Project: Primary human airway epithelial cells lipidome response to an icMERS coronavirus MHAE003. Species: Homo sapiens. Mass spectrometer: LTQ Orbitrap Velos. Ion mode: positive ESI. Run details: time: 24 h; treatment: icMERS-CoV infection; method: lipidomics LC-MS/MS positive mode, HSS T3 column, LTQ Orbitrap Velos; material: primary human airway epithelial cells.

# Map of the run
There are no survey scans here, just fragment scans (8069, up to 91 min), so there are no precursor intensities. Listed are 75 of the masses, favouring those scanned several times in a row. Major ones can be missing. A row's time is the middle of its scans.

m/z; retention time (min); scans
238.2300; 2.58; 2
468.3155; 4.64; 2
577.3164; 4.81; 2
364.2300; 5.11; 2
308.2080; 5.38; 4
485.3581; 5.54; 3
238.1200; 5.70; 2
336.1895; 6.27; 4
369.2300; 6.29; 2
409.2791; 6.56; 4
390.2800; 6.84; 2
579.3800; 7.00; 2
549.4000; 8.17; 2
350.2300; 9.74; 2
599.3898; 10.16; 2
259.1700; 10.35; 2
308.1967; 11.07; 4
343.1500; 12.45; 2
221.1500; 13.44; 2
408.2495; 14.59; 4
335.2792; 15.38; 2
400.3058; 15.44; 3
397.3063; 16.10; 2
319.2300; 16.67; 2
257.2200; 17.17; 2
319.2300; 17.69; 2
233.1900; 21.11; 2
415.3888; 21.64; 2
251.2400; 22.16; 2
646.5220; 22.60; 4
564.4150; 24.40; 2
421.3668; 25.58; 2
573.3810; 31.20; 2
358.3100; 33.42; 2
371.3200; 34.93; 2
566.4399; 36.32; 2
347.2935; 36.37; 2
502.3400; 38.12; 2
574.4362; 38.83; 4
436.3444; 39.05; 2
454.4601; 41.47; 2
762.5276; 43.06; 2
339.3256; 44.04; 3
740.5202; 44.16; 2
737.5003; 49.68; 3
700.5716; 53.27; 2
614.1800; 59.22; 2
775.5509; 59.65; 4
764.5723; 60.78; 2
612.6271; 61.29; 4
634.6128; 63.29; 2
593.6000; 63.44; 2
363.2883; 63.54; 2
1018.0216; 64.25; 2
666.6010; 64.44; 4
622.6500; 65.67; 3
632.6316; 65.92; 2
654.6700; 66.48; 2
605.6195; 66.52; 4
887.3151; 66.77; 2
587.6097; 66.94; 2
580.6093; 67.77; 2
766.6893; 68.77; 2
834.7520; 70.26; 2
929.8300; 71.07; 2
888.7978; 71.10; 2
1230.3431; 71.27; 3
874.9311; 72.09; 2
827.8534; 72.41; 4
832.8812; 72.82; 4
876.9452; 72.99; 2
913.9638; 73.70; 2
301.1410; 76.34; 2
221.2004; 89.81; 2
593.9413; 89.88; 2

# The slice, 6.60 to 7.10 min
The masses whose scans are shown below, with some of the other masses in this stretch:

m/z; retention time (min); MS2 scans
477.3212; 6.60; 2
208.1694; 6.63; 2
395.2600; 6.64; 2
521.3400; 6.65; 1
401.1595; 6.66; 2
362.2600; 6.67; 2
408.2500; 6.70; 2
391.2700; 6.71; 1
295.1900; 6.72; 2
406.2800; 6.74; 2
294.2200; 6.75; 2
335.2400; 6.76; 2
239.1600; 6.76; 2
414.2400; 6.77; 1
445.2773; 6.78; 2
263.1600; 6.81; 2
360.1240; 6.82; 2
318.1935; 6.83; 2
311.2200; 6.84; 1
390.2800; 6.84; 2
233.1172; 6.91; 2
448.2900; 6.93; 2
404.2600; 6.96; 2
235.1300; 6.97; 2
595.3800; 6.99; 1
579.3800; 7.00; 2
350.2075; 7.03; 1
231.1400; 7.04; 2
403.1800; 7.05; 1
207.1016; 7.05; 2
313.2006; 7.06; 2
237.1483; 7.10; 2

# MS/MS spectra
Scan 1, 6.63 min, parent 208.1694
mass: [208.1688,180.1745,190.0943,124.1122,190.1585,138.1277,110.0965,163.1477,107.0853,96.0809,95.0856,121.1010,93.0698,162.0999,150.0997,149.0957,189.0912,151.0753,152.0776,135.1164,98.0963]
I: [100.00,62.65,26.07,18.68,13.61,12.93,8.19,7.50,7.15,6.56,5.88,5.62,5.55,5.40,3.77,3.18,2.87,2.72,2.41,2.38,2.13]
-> Ion formula C13H22NO+; adduct and structure open.
Peaks: 93.0698 C7H9+ loss of C6H13NO; 95.0856 C7H11+ loss of C6H11NO; 96.0809 C6H10N+ loss of C7H12O; 107.0853 C8H11+ loss of C5H11NO; 110.0965 C7H12N+ loss of C6H10O; 121.1010 C9H13+ loss of C4H9NO; 124.1122 C8H14N+ loss of C5H8O; 138.1277 C9H16N+ loss of C4H6O; 149.0957 C10H13O+ loss of C3H9N; 163.1477 C12H19+ loss of CH3NO; 180.1745 C12H22N+ loss of CO; 190.1585 C13H20N+ loss of H2O; 208.1688 C13H22NO+ precursor

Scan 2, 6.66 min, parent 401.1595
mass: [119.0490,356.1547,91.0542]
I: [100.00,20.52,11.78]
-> Ion C22H25O7+, likely [M+H]+ of C22H24O7; structure open. Class: Benzene and substituted derivatives.
Possible structures for C22H24O7 [M+H]+ (probability): 0.48 Cc1ccc(C(=O)OCC2OC(O)C(C)(O)C2OC(=O)c2ccc(C)cc2)cc1; 0.05 COC(=O)CC(OC(=O)c1ccccc1C)C(O)COC(=O)c1ccccc1C; 0.47 not listed
Peaks: 91.0542 C7H7+; 119.0490 C8H7O+

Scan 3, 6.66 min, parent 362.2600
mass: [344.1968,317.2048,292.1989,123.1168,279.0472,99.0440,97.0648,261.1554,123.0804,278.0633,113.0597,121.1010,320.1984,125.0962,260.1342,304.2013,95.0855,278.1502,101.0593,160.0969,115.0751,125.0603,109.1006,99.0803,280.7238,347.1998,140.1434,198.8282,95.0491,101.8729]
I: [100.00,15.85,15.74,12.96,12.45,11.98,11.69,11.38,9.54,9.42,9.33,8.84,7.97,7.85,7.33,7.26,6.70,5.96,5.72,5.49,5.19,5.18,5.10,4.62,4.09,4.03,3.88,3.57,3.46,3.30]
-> Low-mass fragments fit 125.0603 C7H9O2+, 123.1168 C9H15+, 121.1010 C9H13+, 109.1006 C8H13+, 95.0855 C7H11+.

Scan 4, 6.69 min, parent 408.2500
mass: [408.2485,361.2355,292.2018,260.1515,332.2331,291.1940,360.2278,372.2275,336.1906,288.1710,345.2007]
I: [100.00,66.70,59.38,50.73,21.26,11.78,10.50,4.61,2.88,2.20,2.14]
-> Tentative formulas, best first: C21H34N3O5+, score 0.20.

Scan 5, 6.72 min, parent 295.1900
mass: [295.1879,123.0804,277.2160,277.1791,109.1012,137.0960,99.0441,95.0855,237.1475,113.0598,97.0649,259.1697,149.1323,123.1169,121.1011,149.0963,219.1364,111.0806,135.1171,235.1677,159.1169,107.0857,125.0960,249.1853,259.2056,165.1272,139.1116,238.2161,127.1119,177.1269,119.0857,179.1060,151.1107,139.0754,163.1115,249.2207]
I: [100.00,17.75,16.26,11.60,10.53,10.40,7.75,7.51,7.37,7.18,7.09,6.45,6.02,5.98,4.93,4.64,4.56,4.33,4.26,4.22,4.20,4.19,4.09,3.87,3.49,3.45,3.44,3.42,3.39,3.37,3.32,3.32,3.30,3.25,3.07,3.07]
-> Ion formula C17H27O4+; adduct and structure open.
Peaks: 95.0855 C7H11+; 97.0649 C6H9O+ loss of C11H18O3; 99.0441 C5H7O2+ loss of C12H20O2; 107.0857 C8H11+ loss of C9H16O4; 109.1012 C8H13+ loss of C9H14O4; 111.0806 C7H11O+ loss of C10H16O3; 113.0598 C6H9O2+ loss of C11H18O2; 119.0857 C9H11+ loss of C8H16O4; 121.1011 C9H13+ loss of C8H14O4; 123.0804 C8H11O+ loss of C9H16O3; 123.1169 C9H15+ loss of C8H12O4; 125.0960 C8H13O+ loss of C9H14O3; 127.1119 C8H15O+ loss of C9H12O3; 135.1171 C10H15+ loss of C7H12O4; 137.0960 C9H13O+ loss of C8H14O3; 139.0754 C8H11O2+ loss of C9H16O2; 139.1116 C9H15O+ loss of C8H12O3; 149.0963 C10H13O+ loss of C7H14O3; 149.1323 C11H17+ loss of C6H10O4; 151.1107 C10H15O+ loss of C7H12O3; 159.1169 C12H15+ loss of C5H12O4; 163.1115 C11H15O+ loss of C6H12O3; 165.1272 C11H17O+ loss of C6H10O3; 177.1269 C12H17O+ loss of C5H10O3; 179.1060 C11H15O2+ loss of C6H12O2; 219.1364 C14H19O2+ loss of C3H8O2; 235.1677 C15H23O2+ loss of C2H4O2; 237.1475 C14H21O3+ loss of C3H6O; 249.1853 C16H25O2+ loss of CH2O2; 259.1697 C17H23O2+ loss of 2 H2O; 277.1791 C17H25O3+ loss of H2O; 295.1879 C17H27O4+ precursor

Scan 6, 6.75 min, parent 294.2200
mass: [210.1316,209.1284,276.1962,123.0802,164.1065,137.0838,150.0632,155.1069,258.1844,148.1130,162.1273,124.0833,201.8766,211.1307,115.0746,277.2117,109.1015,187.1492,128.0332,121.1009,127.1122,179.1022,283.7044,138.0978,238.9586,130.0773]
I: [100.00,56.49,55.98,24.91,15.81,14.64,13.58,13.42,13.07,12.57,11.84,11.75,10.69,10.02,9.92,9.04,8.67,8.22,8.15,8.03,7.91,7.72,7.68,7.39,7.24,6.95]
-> Low-mass fragments fit 162.1273 C11H16N+, 148.1130 C10H14N+, 127.1122 C8H15O+, 121.1009 C9H13+, 109.1015 C8H13+.

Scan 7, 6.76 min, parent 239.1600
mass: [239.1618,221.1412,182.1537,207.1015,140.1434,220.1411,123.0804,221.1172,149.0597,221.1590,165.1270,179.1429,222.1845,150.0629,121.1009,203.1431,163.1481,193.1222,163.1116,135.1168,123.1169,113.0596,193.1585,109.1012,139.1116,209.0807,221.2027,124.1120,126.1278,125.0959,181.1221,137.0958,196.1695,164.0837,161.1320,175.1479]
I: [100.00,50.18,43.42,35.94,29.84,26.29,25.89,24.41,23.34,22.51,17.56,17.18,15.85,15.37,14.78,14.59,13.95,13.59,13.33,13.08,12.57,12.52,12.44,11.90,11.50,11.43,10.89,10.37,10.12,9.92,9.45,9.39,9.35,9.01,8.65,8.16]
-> No annotation.

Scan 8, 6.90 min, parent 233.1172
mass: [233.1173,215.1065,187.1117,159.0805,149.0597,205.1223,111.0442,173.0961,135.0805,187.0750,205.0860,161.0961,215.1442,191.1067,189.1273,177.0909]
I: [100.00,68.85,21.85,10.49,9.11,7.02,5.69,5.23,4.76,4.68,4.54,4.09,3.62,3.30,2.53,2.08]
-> Ion formula C14H17O3+; adduct and structure open.
Peaks: 111.0442 C6H7O2+ loss of C8H10O; 135.0805 C9H11O+ loss of C5H6O2; 149.0597 C9H9O2+ loss of C5H8O; 159.0805 C11H11O+ loss of C3H6O2; 161.0961 C11H13O+ loss of C3H4O2; 173.0961 C12H13O+ loss of C2H4O2; 187.0750 C12H11O2+ loss of C2H6O; 187.1117 C13H15O+ loss of CH2O2; 191.1067 C12H15O2+ loss of C2H2O; 205.0860 C12H13O3+ loss of C2H4; 205.1223 C13H17O2+ loss of CO; 215.1065 C14H15O2+ loss of H2O; 233.1173 C14H17O3+ precursor

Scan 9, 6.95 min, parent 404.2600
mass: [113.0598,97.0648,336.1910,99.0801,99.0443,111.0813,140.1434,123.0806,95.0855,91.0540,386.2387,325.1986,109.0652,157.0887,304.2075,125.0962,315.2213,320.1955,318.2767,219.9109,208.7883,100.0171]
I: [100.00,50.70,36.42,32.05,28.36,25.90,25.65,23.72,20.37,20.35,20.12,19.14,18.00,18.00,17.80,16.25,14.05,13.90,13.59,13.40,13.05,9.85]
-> Low-mass fragments fit 140.1434 C9H18N+, 111.0813 C7H11O+, 109.0652 C7H9O+, 95.0855 C7H11+, 91.0540 C7H7+.

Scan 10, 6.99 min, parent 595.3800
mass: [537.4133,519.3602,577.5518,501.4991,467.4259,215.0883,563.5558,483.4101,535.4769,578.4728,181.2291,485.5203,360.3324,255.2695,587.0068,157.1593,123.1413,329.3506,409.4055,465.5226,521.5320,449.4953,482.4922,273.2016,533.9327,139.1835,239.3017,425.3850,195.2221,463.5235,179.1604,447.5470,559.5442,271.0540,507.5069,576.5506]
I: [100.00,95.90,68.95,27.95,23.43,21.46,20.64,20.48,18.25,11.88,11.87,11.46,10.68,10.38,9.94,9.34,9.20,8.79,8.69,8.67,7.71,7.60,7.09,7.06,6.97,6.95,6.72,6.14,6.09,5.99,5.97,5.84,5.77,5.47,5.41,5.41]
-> Low-mass fragments fit 157.1593 C10H21O+.

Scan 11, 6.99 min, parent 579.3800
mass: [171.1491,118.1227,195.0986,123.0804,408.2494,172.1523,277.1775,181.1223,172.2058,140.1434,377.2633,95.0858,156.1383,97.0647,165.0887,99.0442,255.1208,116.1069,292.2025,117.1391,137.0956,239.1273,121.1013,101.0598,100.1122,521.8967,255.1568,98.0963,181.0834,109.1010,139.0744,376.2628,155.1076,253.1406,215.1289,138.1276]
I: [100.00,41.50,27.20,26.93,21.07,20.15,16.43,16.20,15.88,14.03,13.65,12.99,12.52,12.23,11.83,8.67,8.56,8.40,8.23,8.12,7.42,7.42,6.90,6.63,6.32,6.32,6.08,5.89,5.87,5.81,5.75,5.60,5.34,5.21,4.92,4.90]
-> Low-mass fragments fit 172.2058 C11H26N+, 155.1076 C9H15O2+, 140.1434 C9H18N+, 121.1013 C9H13+, 118.1227 C6H16NO+, 117.1391 C6H17N2+, 109.1010 C8H13+, 100.1122 C6H14N+, 98.0963 C6H12N+, 95.0858 C7H11+.

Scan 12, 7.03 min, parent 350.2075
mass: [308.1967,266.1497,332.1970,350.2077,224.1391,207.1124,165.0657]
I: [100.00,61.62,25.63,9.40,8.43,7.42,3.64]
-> Ion C18H28N3O4+, likely [M+H]+ of C18H27N3O4; structure open.
Peaks: 207.1124 C11H15N2O2+ loss of C7H13NO2; 224.1391 C11H18N3O2+ loss of C7H10O2; 266.1497 C13H20N3O3+ loss of C5H8O; 308.1967 C16H26N3O3+ loss of C2H2O; 332.1970 C18H26N3O3+ loss of H2O; 350.2077 C18H28N3O4+ precursor

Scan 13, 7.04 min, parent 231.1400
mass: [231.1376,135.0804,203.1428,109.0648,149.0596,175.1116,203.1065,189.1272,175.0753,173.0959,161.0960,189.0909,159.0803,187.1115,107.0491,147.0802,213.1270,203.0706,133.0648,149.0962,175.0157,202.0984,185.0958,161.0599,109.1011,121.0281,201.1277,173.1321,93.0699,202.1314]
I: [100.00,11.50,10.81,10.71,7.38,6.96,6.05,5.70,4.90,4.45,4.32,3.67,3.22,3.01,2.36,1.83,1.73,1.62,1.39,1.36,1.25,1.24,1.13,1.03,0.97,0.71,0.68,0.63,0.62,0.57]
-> Ion C15H19O2+, likely [M+H]+ of C15H18O2; structure open.
Peaks: 93.0699 C7H9+ loss of C8H10O2; 107.0491 C7H7O+ loss of C8H12O; 109.0648 C7H9O+ loss of C8H10O; 109.1011 C8H13+ loss of C7H6O2; 121.0281 C7H5O2+ loss of C8H14; 133.0648 C9H9O+ loss of C6H10O; 135.0804 C9H11O+ loss of C6H8O; 147.0802 C10H11O+ loss of C5H8O; 149.0596 C9H9O2+ loss of C6H10; 149.0962 C10H13O+ loss of C5H6O; 159.0803 C11H11O+ loss of C4H8O; 161.0599 C10H9O2+ loss of C5H10; 161.0960 C11H13O+ loss of C4H6O; 173.0959 C12H13O+ loss of C3H6O; 173.1321 C13H17+ loss of C2H2O2; 175.0753 C11H11O2+ loss of C4H8; 175.1116 C12H15O+ loss of C3H4O; 185.0958 C13H13O+ loss of C2H6O; 187.1115 C13H15O+ loss of C2H4O; 189.0909 C12H13O2+ loss of C3H6; 189.1272 C13H17O+ loss of C2H2O; 201.1277 C14H17O+ loss of CH2O; 202.0984 C13H14O2+•; 203.1065 C13H15O2+ loss of C2H4; 203.1428 C14H19O+ loss of CO; 213.1270 C15H17O+ loss of H2O; 231.1376 C15H19O2+ precursor

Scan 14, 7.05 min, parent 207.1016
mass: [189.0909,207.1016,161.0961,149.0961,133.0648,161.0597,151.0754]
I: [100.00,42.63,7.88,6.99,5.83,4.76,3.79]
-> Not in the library, but it fragments like 1-acetyl-2,4-dimethoxybenzene (COc1ccc(C(C)=O)c(OC)c1) offset by +26.0157 = +C2H2. That gives C12H14O3 ([M+H]+). The link is tentative.
Peaks: 133.0648 C9H9O+ loss of C3H6O2; 151.0754 C9H11O2+ loss of C3H4O; 161.0961 C11H13O+ loss of CH2O2; 189.0909 C12H13O2+ loss of H2O; 207.1016 C12H15O3+ precursor

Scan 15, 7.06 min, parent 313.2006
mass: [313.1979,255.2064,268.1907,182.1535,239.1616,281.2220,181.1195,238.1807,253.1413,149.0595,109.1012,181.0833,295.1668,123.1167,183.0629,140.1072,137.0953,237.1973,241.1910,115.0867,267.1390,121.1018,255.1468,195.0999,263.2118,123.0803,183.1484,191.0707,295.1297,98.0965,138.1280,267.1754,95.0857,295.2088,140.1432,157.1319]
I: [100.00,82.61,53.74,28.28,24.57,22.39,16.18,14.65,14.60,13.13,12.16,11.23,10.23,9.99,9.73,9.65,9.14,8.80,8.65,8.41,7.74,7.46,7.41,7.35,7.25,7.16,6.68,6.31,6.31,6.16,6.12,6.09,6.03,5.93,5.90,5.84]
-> Ion formula probably C17H29O5+. This scan alone may not settle the call.

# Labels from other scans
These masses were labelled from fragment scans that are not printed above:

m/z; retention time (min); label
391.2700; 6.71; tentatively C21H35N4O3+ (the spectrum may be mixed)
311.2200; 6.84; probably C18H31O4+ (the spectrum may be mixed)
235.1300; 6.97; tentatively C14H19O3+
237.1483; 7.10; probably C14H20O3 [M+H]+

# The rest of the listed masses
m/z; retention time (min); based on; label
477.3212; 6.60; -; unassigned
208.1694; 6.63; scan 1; C13H22NO+
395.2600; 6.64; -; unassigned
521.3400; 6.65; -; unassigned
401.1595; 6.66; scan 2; probably C22H24O7 [M+H]+
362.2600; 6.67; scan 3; unassigned
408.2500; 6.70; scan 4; unassigned
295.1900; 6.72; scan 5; C17H27O4+
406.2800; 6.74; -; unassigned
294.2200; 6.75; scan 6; unassigned
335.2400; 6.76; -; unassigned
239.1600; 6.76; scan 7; unassigned
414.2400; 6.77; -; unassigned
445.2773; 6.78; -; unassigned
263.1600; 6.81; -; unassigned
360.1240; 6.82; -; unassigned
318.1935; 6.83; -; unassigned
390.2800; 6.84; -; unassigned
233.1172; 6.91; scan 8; C14H17O3+
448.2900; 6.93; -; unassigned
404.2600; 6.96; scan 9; unassigned
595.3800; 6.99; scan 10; unassigned
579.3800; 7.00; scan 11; unassigned
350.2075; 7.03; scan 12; probably C18H27N3O4 [M+H]+
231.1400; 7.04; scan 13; probably C15H18O2 [M+H]+
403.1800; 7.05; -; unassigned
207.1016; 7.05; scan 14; probably C12H14O3 [M+H]+
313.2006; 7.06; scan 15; tentatively C17H29O5+